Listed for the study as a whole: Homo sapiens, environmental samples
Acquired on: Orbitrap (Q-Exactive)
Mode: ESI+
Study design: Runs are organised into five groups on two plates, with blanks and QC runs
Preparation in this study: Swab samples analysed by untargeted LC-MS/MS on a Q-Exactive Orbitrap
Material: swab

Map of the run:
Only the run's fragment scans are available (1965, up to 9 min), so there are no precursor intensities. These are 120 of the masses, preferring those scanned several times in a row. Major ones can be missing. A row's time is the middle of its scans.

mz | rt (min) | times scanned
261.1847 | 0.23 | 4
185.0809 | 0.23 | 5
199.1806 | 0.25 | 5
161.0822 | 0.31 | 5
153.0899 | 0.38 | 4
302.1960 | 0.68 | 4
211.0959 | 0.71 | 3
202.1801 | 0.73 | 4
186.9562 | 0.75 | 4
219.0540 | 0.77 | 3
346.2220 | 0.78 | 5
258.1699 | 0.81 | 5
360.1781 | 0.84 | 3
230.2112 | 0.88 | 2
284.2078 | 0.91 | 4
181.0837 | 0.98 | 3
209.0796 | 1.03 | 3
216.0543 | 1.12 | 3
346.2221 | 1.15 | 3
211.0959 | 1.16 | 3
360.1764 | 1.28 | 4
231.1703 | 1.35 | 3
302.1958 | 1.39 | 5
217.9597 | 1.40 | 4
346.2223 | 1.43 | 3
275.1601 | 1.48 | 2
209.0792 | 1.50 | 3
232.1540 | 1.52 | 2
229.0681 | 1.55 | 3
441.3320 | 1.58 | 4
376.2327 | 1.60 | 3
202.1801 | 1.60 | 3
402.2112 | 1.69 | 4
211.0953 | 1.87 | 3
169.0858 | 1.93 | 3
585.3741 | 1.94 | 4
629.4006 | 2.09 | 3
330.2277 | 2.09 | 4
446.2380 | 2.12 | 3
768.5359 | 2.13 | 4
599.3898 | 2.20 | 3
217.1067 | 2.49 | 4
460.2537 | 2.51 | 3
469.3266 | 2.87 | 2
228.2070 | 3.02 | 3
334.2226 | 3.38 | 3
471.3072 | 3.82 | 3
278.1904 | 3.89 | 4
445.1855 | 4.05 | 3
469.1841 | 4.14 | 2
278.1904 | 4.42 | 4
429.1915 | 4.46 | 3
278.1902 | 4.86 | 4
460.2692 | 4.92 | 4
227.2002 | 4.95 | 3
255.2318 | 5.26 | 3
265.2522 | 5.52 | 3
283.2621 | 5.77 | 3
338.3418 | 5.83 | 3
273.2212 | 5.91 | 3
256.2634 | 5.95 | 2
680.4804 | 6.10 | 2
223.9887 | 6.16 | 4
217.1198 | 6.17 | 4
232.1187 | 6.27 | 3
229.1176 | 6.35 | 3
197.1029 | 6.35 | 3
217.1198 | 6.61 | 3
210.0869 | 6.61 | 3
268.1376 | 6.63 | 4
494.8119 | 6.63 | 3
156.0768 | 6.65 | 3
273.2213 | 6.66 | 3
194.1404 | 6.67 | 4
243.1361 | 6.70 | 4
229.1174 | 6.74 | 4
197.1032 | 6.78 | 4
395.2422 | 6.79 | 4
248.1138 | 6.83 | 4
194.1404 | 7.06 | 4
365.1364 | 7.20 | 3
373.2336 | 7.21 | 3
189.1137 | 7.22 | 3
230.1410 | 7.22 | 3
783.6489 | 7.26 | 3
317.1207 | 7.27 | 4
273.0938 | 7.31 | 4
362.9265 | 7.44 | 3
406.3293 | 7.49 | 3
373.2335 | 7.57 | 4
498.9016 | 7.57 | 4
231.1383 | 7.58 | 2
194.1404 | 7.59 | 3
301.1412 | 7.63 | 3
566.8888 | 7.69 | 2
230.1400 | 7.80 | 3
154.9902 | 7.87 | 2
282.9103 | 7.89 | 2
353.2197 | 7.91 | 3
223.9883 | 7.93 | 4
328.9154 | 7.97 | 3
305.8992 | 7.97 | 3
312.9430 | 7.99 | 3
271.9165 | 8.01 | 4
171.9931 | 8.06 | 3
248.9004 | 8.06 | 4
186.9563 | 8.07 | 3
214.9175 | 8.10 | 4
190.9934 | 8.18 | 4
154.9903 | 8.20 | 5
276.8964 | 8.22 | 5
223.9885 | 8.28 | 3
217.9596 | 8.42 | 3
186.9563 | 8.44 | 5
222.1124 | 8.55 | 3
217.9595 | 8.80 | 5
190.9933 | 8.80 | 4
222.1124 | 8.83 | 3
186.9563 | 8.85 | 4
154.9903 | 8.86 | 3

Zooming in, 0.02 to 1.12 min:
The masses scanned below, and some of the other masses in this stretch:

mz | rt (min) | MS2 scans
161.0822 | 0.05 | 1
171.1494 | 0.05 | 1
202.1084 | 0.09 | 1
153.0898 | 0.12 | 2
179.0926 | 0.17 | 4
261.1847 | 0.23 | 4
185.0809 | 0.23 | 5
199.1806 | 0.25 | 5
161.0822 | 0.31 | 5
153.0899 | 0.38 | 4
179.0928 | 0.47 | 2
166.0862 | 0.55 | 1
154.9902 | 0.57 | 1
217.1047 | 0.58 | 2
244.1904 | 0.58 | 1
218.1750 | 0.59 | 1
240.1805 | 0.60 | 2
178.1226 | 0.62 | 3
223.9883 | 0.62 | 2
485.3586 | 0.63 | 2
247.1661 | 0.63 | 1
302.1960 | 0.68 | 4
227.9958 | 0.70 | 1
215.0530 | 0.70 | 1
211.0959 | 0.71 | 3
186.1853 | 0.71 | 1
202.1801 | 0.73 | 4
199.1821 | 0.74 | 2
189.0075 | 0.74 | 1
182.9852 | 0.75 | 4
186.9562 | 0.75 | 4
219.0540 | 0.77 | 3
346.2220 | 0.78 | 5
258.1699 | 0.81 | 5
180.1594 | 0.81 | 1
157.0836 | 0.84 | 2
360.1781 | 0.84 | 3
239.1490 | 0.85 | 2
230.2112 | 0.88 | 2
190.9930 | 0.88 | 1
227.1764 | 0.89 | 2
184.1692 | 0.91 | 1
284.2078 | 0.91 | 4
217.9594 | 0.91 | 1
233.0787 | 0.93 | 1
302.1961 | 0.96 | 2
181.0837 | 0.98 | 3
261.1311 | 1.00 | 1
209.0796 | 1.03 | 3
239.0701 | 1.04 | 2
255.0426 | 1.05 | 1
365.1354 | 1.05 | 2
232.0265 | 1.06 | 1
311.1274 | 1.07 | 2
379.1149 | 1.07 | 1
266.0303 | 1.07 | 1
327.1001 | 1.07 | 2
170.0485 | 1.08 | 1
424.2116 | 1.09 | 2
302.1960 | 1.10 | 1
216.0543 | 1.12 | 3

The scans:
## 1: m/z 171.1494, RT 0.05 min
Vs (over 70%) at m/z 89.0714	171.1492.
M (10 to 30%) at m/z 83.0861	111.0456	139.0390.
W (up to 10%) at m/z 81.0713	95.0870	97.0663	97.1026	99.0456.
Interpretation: C9H19N2O+; most likely C9H18N2O as [M+H]+. No structure assigned.
Peak formulas, by exact mass: m/z 83.0861 C6H11+ (C3H8N2O lost); m/z 89.0714 C3H9N2O+ (C6H10 lost); m/z 171.1492 C9H19N2O+ (precursor)
Chance of each structure for C9H18N2O [M+H]+: 3-Cyclohexyl-1,1-dimethylurea, CN(C)C(=O)NC1CCCCC1 (0.25); 1-Cyclohexyl-3-ethylurea, CCNC(=O)NC1CCCCC1 (0.05); something else (0.70)

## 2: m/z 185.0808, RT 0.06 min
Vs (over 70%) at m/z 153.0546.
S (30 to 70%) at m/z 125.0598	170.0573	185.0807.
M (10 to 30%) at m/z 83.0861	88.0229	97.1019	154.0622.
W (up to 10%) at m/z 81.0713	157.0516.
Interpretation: C9H13O4+; most likely C9H12O4 as [M+H]+. No structure assigned. Likely class: Phenols.
Peak formulas, by exact mass: m/z 83.0861 C6H11+ (C3H2O4 lost); m/z 97.1019 C7H13+ (C2O4 lost); m/z 125.0598 C7H9O2+ (C2H4O2 lost); m/z 153.0546 C8H9O3+ (CH4O lost); m/z 154.0622 C8H10O3+•; m/z 170.0573 C8H10O4+•; m/z 185.0807 C9H13O4+ (precursor)

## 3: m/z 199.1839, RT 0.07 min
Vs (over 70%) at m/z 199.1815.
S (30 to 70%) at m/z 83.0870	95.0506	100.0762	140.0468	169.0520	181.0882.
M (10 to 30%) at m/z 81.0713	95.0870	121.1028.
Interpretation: No confident formula. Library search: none.

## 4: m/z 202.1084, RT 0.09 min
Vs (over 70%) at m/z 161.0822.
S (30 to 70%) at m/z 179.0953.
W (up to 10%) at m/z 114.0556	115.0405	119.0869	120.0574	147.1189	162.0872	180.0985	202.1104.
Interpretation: Composition C10H12N5+; not identified further.
Peak formulas, by exact mass: m/z 161.0822 C8H9N4+ (C2H3N lost); m/z 202.1104 C10H12N5+ (precursor)

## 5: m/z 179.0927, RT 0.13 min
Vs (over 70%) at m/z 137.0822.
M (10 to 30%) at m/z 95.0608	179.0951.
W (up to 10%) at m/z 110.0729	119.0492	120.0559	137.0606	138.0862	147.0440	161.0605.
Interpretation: Best ion formula, uncertain: C8H11N4O+.
Peak formulas, by exact mass: m/z 95.0608 C5H7N2+ (C3H4N2O lost); m/z 137.0822 C6H9N4+ (C2H2O lost); m/z 179.0951 C8H11N4O+ (precursor)

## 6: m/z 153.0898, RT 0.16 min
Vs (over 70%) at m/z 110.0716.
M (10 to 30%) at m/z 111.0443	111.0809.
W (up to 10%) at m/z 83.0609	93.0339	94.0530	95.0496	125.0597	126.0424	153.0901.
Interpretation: C9H13O2+; most likely C9H12O2 as [M+H]+. No structure assigned.

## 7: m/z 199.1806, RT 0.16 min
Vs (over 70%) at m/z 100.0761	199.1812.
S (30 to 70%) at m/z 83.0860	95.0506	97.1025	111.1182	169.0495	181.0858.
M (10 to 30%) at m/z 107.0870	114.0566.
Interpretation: Best ion formula, uncertain: C11H23N2O+. This ion alone may not settle the call.

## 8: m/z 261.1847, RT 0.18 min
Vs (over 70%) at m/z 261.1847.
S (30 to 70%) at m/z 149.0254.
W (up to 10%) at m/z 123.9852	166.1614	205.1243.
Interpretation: Best ion formula, uncertain: C17H25O2+. A better scan would help confirm this.

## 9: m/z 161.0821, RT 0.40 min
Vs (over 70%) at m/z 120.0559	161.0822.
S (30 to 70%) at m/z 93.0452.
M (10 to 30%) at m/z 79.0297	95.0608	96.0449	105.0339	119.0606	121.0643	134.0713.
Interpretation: Composition C8H9N4+; not identified further.
Peak formulas, by exact mass: m/z 79.0297 C4H3N2+ (C4H6N2 lost); m/z 93.0452 C5H5N2+ (C3H4N2 lost); m/z 95.0608 C5H7N2+ (C3H2N2 lost); m/z 119.0606 C7H7N2+ (CH2N2 lost); m/z 120.0559 C6H6N3+ (C2H3N lost); m/z 121.0643 C6H7N3+•; m/z 134.0713 C7H8N3+ (HCN lost); m/z 161.0822 C8H9N4+ (precursor)

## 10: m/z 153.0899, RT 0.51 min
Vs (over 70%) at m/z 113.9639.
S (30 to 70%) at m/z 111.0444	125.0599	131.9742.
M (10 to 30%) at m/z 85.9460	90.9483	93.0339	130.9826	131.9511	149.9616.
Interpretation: Likely inorganic or metal-containing ion.

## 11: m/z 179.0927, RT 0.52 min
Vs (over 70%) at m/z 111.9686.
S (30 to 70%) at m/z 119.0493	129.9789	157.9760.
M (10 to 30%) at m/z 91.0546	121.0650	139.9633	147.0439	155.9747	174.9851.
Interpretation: Best ion formula, uncertain: C8H11N4O+. A better scan would help confirm this. Some main peaks are unassigned, so the spectrum may be mixed.

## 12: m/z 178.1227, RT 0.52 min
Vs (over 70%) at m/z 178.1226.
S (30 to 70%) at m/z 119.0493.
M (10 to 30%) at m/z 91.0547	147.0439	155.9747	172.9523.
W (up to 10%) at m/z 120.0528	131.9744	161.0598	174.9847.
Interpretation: Best ion formula, uncertain: C11H16NO+.

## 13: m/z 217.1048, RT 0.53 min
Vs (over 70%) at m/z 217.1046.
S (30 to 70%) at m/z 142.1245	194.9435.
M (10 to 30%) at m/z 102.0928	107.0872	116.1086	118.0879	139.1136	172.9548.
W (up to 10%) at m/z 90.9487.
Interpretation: No confident formula. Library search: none.

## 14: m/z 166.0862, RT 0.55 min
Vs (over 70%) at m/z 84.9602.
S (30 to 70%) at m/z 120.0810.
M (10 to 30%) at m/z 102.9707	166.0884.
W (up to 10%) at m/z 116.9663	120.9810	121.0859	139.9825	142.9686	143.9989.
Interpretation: Composition C9H12NO2+; not identified further. Some main peaks are unassigned, so the spectrum may be mixed.

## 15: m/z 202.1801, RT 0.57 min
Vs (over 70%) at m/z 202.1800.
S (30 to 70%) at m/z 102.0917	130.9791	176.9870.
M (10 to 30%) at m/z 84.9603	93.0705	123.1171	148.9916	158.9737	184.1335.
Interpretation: Composition C11H24NO2+; not identified further.

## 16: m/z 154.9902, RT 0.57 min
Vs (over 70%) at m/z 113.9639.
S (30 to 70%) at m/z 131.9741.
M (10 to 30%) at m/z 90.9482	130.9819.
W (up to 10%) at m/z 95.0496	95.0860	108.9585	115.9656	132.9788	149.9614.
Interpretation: Likely inorganic or metal-containing ion.

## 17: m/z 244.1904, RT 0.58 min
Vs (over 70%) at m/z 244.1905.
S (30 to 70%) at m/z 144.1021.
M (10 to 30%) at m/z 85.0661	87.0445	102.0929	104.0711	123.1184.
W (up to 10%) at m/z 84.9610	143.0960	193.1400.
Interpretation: C13H26NO3+; most likely C13H25NO3 as [M+H]+. No structure assigned.
Peak formulas, by exact mass: m/z 85.0661 C5H9O+ (C8H17NO2 lost); m/z 87.0445 C4H7O2+ (C9H19NO lost); m/z 104.0711 C4H10NO2+ (C9H16O lost); m/z 144.1021 C7H14NO2+ (C6H12O lost); m/z 244.1905 C13H26NO3+ (precursor)

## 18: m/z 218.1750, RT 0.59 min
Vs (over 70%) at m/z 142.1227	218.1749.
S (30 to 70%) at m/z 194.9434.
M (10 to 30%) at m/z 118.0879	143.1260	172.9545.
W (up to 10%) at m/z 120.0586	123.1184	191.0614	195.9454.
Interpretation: Best ion formula, uncertain: C11H24NO3+.
Peak formulas, by exact mass: m/z 142.1227 C8H16NO+ (C3H8O2 lost); m/z 218.1749 C11H24NO3+ (precursor)
Chance of each structure for C11H23NO3 [M+H]+: 1-(2-hydroxyethoxy)-2,2,6,6-tetramethylpiperidin-4-ol, CC1(C)CC(O)CC(C)(C)N1OCCO (0.10); something else (0.90)

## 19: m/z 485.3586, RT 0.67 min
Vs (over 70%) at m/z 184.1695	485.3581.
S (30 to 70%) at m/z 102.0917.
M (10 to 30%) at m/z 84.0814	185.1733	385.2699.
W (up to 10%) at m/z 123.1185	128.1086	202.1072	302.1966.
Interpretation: C26H49N2O6+; most likely C26H48N2O6 as [M+H]+. No structure assigned.
Peak formulas, by exact mass: m/z 84.0814 C5H10N+; m/z 102.0917 C5H12NO+; m/z 184.1695 C11H22NO+; m/z 202.1072 C9H16NO4+; m/z 302.1966 C15H28NO5+ (C11H21NO lost); m/z 385.2699 C20H37N2O5+ (C6H12O lost); m/z 485.3581 C26H49N2O6+ (precursor)
Chance of each structure for C26H48N2O6 [M+H]+: CC1(C)CC(OC(=O)CCC(=O)OC2CC(C)(C)N(CCO)C(C)(C)C2)CC(C)(C)N1CCO (0.49); CCON1C(C)(C)CC(OC(=O)CCC(=O)OC2CC(C)(C)N(OCC)C(C)(C)C2)CC1(C)C (0.05); something else (0.46)

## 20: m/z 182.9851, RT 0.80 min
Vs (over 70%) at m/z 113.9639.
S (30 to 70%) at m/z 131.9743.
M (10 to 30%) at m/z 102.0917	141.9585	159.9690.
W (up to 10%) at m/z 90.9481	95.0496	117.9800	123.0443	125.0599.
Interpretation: Likely iron adduct ion: FeC5H7N2O2+.

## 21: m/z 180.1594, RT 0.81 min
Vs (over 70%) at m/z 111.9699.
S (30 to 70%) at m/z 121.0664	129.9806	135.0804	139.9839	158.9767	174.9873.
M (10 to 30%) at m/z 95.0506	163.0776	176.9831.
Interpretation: No confident formula. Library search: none.

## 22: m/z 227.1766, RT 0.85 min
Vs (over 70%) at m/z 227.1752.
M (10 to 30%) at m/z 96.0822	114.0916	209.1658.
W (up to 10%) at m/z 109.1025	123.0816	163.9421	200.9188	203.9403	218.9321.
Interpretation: Best ion formula, uncertain: C12H23N2O2+.

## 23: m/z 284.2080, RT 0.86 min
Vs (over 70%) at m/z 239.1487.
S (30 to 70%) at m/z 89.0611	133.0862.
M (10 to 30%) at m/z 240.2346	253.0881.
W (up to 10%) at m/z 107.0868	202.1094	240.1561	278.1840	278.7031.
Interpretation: C12H30NO6+; most likely C12H26O6 as [M+NH4]+. No structure assigned. Likely class: Organooxygen compounds. A better scan would help confirm this.
Peak formulas, by exact mass: m/z 107.0868 C8H11+; m/z 133.0862 C6H13O3+; m/z 239.1487 C10H23O6+ (C2H7N lost)
Chance of each structure for C12H26O6 [M+NH4]+: 3,6,9,12,15-Pentaoxaheptadecan-1-ol, CCOCCOCCOCCOCCOCCO (0.44); something else (0.56)

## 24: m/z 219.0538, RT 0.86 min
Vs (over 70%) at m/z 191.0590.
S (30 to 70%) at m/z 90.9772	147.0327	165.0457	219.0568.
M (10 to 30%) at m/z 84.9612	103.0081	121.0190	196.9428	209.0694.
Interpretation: Likely iron adduct ion: FeC5H15N4O2+. A better scan would help confirm this.

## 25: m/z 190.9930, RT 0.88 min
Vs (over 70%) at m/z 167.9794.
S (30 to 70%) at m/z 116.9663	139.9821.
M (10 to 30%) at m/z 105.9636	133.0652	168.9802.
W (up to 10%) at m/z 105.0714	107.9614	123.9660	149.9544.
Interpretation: Likely inorganic or metal-containing ion.

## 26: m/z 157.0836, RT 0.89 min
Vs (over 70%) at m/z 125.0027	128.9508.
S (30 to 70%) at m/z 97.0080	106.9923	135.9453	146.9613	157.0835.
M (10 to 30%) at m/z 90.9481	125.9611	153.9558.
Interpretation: Best ion formula, uncertain: C6H14NaO3+. This spectrum alone may not be enough to confirm it. Some main peaks are unassigned, so the spectrum may be mixed.

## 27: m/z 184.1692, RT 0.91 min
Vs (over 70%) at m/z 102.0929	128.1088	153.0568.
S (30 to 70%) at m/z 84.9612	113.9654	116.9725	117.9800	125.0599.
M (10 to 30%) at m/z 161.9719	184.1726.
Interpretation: Composition C11H22NO+; not identified further. Some main peaks are unassigned, so the spectrum may be mixed.

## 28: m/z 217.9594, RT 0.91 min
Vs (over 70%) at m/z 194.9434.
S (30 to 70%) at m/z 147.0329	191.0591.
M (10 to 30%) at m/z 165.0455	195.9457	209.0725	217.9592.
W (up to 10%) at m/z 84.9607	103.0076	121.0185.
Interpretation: Likely inorganic or metal-containing ion.

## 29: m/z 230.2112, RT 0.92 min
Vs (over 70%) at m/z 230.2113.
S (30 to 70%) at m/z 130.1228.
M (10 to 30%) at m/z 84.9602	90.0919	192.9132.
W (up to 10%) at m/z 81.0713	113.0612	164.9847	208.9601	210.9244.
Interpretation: C13H28NO2+; most likely C13H27NO2 as [M+H]+. No structure assigned.
Peak formulas, by exact mass: m/z 90.0919 C4H12NO+ (C9H16O lost); m/z 130.1228 C7H16NO+ (C6H12O lost); m/z 230.2113 C13H28NO2+ (precursor)
Chance of each structure for C13H27NO2 [M+H]+: 1-(4-hydroxybutyl)-2,2,6,6-tetramethylpiperidin-4-ol, CC1(C)CC(O)CC(C)(C)N1CCCCO (0.12); 1-(2-hydroxybutyl)-2,2,6,6-tetramethylpiperidin-4-ol, CCC(O)CN1C(C)(C)CC(O)CC1(C)C (0.09); something else (0.79)

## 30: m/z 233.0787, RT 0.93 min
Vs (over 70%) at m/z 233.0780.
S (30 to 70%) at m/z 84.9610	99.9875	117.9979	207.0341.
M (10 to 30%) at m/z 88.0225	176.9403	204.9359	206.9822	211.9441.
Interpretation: Composition C11H14NaO4+; not identified further. This ion alone may not settle the call. Some main peaks are unassigned, so the spectrum may be mixed.

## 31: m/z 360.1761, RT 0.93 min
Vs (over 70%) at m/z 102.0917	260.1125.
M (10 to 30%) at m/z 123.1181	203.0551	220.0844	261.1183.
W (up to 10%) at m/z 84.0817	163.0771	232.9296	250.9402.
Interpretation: By mass alone: 102.0917 C5H12NO+, 84.0817 C5H10N+. No confident formula. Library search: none.

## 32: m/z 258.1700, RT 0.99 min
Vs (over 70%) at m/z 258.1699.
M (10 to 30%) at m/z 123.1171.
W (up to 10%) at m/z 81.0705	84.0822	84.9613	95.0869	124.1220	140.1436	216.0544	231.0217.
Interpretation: Best ion formula, uncertain: C13H24NO4+. A better scan would help confirm this.
Peak formulas, by exact mass: m/z 81.0705 C6H9+ (C7H15NO4 lost); m/z 140.1436 C9H18N+ (C4H6O4 lost); m/z 258.1699 C13H24NO4+ (precursor)
Chance of each structure for C13H23NO4 [M+H]+: COC(=O)C1CC(C)(C)N(OC(C)=O)C(C)(C)C1 (0.10); something else (0.90)

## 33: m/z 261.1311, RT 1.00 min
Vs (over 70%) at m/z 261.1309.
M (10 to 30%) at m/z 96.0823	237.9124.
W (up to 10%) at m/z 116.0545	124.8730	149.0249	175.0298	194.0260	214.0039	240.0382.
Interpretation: Composition C10H22NaO6+; not identified further. This ion alone may not settle the call.

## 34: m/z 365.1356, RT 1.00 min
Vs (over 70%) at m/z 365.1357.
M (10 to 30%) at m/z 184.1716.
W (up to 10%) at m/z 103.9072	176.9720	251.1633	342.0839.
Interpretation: Best ion formula, uncertain: C20H22NaO5+. This ion alone may not settle the call.

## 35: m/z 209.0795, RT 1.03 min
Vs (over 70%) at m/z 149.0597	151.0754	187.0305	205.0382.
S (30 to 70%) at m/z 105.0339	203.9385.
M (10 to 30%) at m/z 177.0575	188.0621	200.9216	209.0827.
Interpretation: Best ion formula, uncertain: C9H14NaO4+. A better scan would help confirm this. Some main peaks are unassigned, so the spectrum may be mixed.

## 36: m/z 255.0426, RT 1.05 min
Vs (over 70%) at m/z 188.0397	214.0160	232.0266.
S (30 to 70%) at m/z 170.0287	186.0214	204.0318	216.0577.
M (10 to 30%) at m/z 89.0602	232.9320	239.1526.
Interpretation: Likely iron adduct ion: FeC10H14N3Na+.

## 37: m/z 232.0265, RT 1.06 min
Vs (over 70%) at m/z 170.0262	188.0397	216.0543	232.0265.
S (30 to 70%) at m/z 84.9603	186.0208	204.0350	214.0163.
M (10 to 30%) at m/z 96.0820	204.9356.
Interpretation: Neutral losses: H2O to 214.0163, CH2O2 to 186.0208. No confident formula. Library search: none.

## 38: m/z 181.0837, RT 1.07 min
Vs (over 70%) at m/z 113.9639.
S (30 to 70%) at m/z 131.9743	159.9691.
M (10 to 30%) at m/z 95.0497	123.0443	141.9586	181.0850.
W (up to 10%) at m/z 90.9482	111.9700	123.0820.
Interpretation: Composition C8H14NaO3+; not identified further. This ion alone may not settle the call. Some main peaks are unassigned, so the spectrum may be mixed.

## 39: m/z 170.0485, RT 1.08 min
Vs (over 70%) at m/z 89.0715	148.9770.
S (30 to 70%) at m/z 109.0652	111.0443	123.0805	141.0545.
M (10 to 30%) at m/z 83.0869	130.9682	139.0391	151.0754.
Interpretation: By mass alone: 109.0652 C7H9O+. No confident formula. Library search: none.

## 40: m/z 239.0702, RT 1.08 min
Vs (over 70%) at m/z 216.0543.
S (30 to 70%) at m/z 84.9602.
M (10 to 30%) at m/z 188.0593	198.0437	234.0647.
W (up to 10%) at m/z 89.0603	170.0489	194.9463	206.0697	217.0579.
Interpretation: Likely calcium adduct ion: CaC9H15N2O3+.

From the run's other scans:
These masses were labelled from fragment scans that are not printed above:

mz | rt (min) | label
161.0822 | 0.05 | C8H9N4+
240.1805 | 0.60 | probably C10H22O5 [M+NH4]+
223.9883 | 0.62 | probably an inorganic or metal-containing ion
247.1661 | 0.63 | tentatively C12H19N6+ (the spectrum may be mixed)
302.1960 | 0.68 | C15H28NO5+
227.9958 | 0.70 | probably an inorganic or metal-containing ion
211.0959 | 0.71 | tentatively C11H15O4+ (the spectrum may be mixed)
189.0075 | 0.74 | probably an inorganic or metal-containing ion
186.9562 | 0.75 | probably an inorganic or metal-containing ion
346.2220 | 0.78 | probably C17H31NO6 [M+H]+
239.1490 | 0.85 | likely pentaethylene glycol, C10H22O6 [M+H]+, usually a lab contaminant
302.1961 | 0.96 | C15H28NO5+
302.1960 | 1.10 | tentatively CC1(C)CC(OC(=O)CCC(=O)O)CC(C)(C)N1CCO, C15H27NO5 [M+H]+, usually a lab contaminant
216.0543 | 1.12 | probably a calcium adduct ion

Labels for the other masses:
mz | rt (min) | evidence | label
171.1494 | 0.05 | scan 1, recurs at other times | probably C9H18N2O [M+H]+ (perhaps background, or a peak's tail)
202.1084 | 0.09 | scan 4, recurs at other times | C10H12N5+ (perhaps background, or a peak's tail)
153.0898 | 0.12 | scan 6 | probably C9H12O2 [M+H]+
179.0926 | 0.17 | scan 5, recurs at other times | tentatively C8H11N4O+ (perhaps background, or a peak's tail)
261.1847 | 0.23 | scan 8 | tentatively C17H25O2+
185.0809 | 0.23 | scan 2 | probably C9H12O4 [M+H]+
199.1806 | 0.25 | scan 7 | tentatively C11H23N2O+
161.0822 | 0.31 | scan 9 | C8H9N4+
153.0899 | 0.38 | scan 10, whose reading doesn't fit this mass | unknown
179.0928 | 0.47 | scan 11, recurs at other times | tentatively C8H11N4O+ (the spectrum may be mixed) (perhaps background, or a peak's tail)
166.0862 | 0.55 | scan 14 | probably C9H12NO2+ (the spectrum may be mixed)
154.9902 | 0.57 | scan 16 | probably an inorganic or metal-containing ion
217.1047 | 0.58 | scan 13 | unknown
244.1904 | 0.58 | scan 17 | probably C13H25NO3 [M+H]+
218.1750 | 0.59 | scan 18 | tentatively C11H24NO3+
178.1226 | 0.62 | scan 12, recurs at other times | tentatively C11H16NO+ (perhaps background, or a peak's tail)
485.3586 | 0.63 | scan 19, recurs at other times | probably C26H48N2O6 [M+H]+ (perhaps background, or a peak's tail)
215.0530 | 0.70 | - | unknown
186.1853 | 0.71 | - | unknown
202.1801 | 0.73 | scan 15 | probably C11H24NO2+
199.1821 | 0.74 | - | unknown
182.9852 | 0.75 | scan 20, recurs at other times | probably an iron adduct ion (perhaps background, or a peak's tail)
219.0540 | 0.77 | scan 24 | probably an iron adduct ion
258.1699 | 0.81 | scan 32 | tentatively C13H24NO4+
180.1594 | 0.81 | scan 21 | unknown
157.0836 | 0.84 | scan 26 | tentatively C6H14NaO3+ (the spectrum may be mixed)
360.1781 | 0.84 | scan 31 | unknown
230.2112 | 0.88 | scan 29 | probably C13H27NO2 [M+H]+
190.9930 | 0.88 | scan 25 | probably an inorganic or metal-containing ion
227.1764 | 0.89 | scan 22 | tentatively C12H23N2O2+
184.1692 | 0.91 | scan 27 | probably C11H22NO+ (the spectrum may be mixed)
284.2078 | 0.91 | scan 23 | probably C12H26O6 [M+NH4]+
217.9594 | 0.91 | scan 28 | probably an inorganic or metal-containing ion
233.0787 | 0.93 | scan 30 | probably C11H14NaO4+ (the spectrum may be mixed)
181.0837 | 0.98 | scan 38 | probably C8H14NaO3+ (the spectrum may be mixed)
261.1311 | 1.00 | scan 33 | probably C10H22NaO6+
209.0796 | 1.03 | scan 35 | tentatively C9H14NaO4+ (the spectrum may be mixed)
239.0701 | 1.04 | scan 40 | probably a calcium adduct ion
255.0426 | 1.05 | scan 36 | probably an iron adduct ion
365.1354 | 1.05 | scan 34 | tentatively C20H22NaO5+
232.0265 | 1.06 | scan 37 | unknown
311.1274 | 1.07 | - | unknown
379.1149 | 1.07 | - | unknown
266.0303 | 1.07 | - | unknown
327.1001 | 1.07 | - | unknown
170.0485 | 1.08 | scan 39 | unknown
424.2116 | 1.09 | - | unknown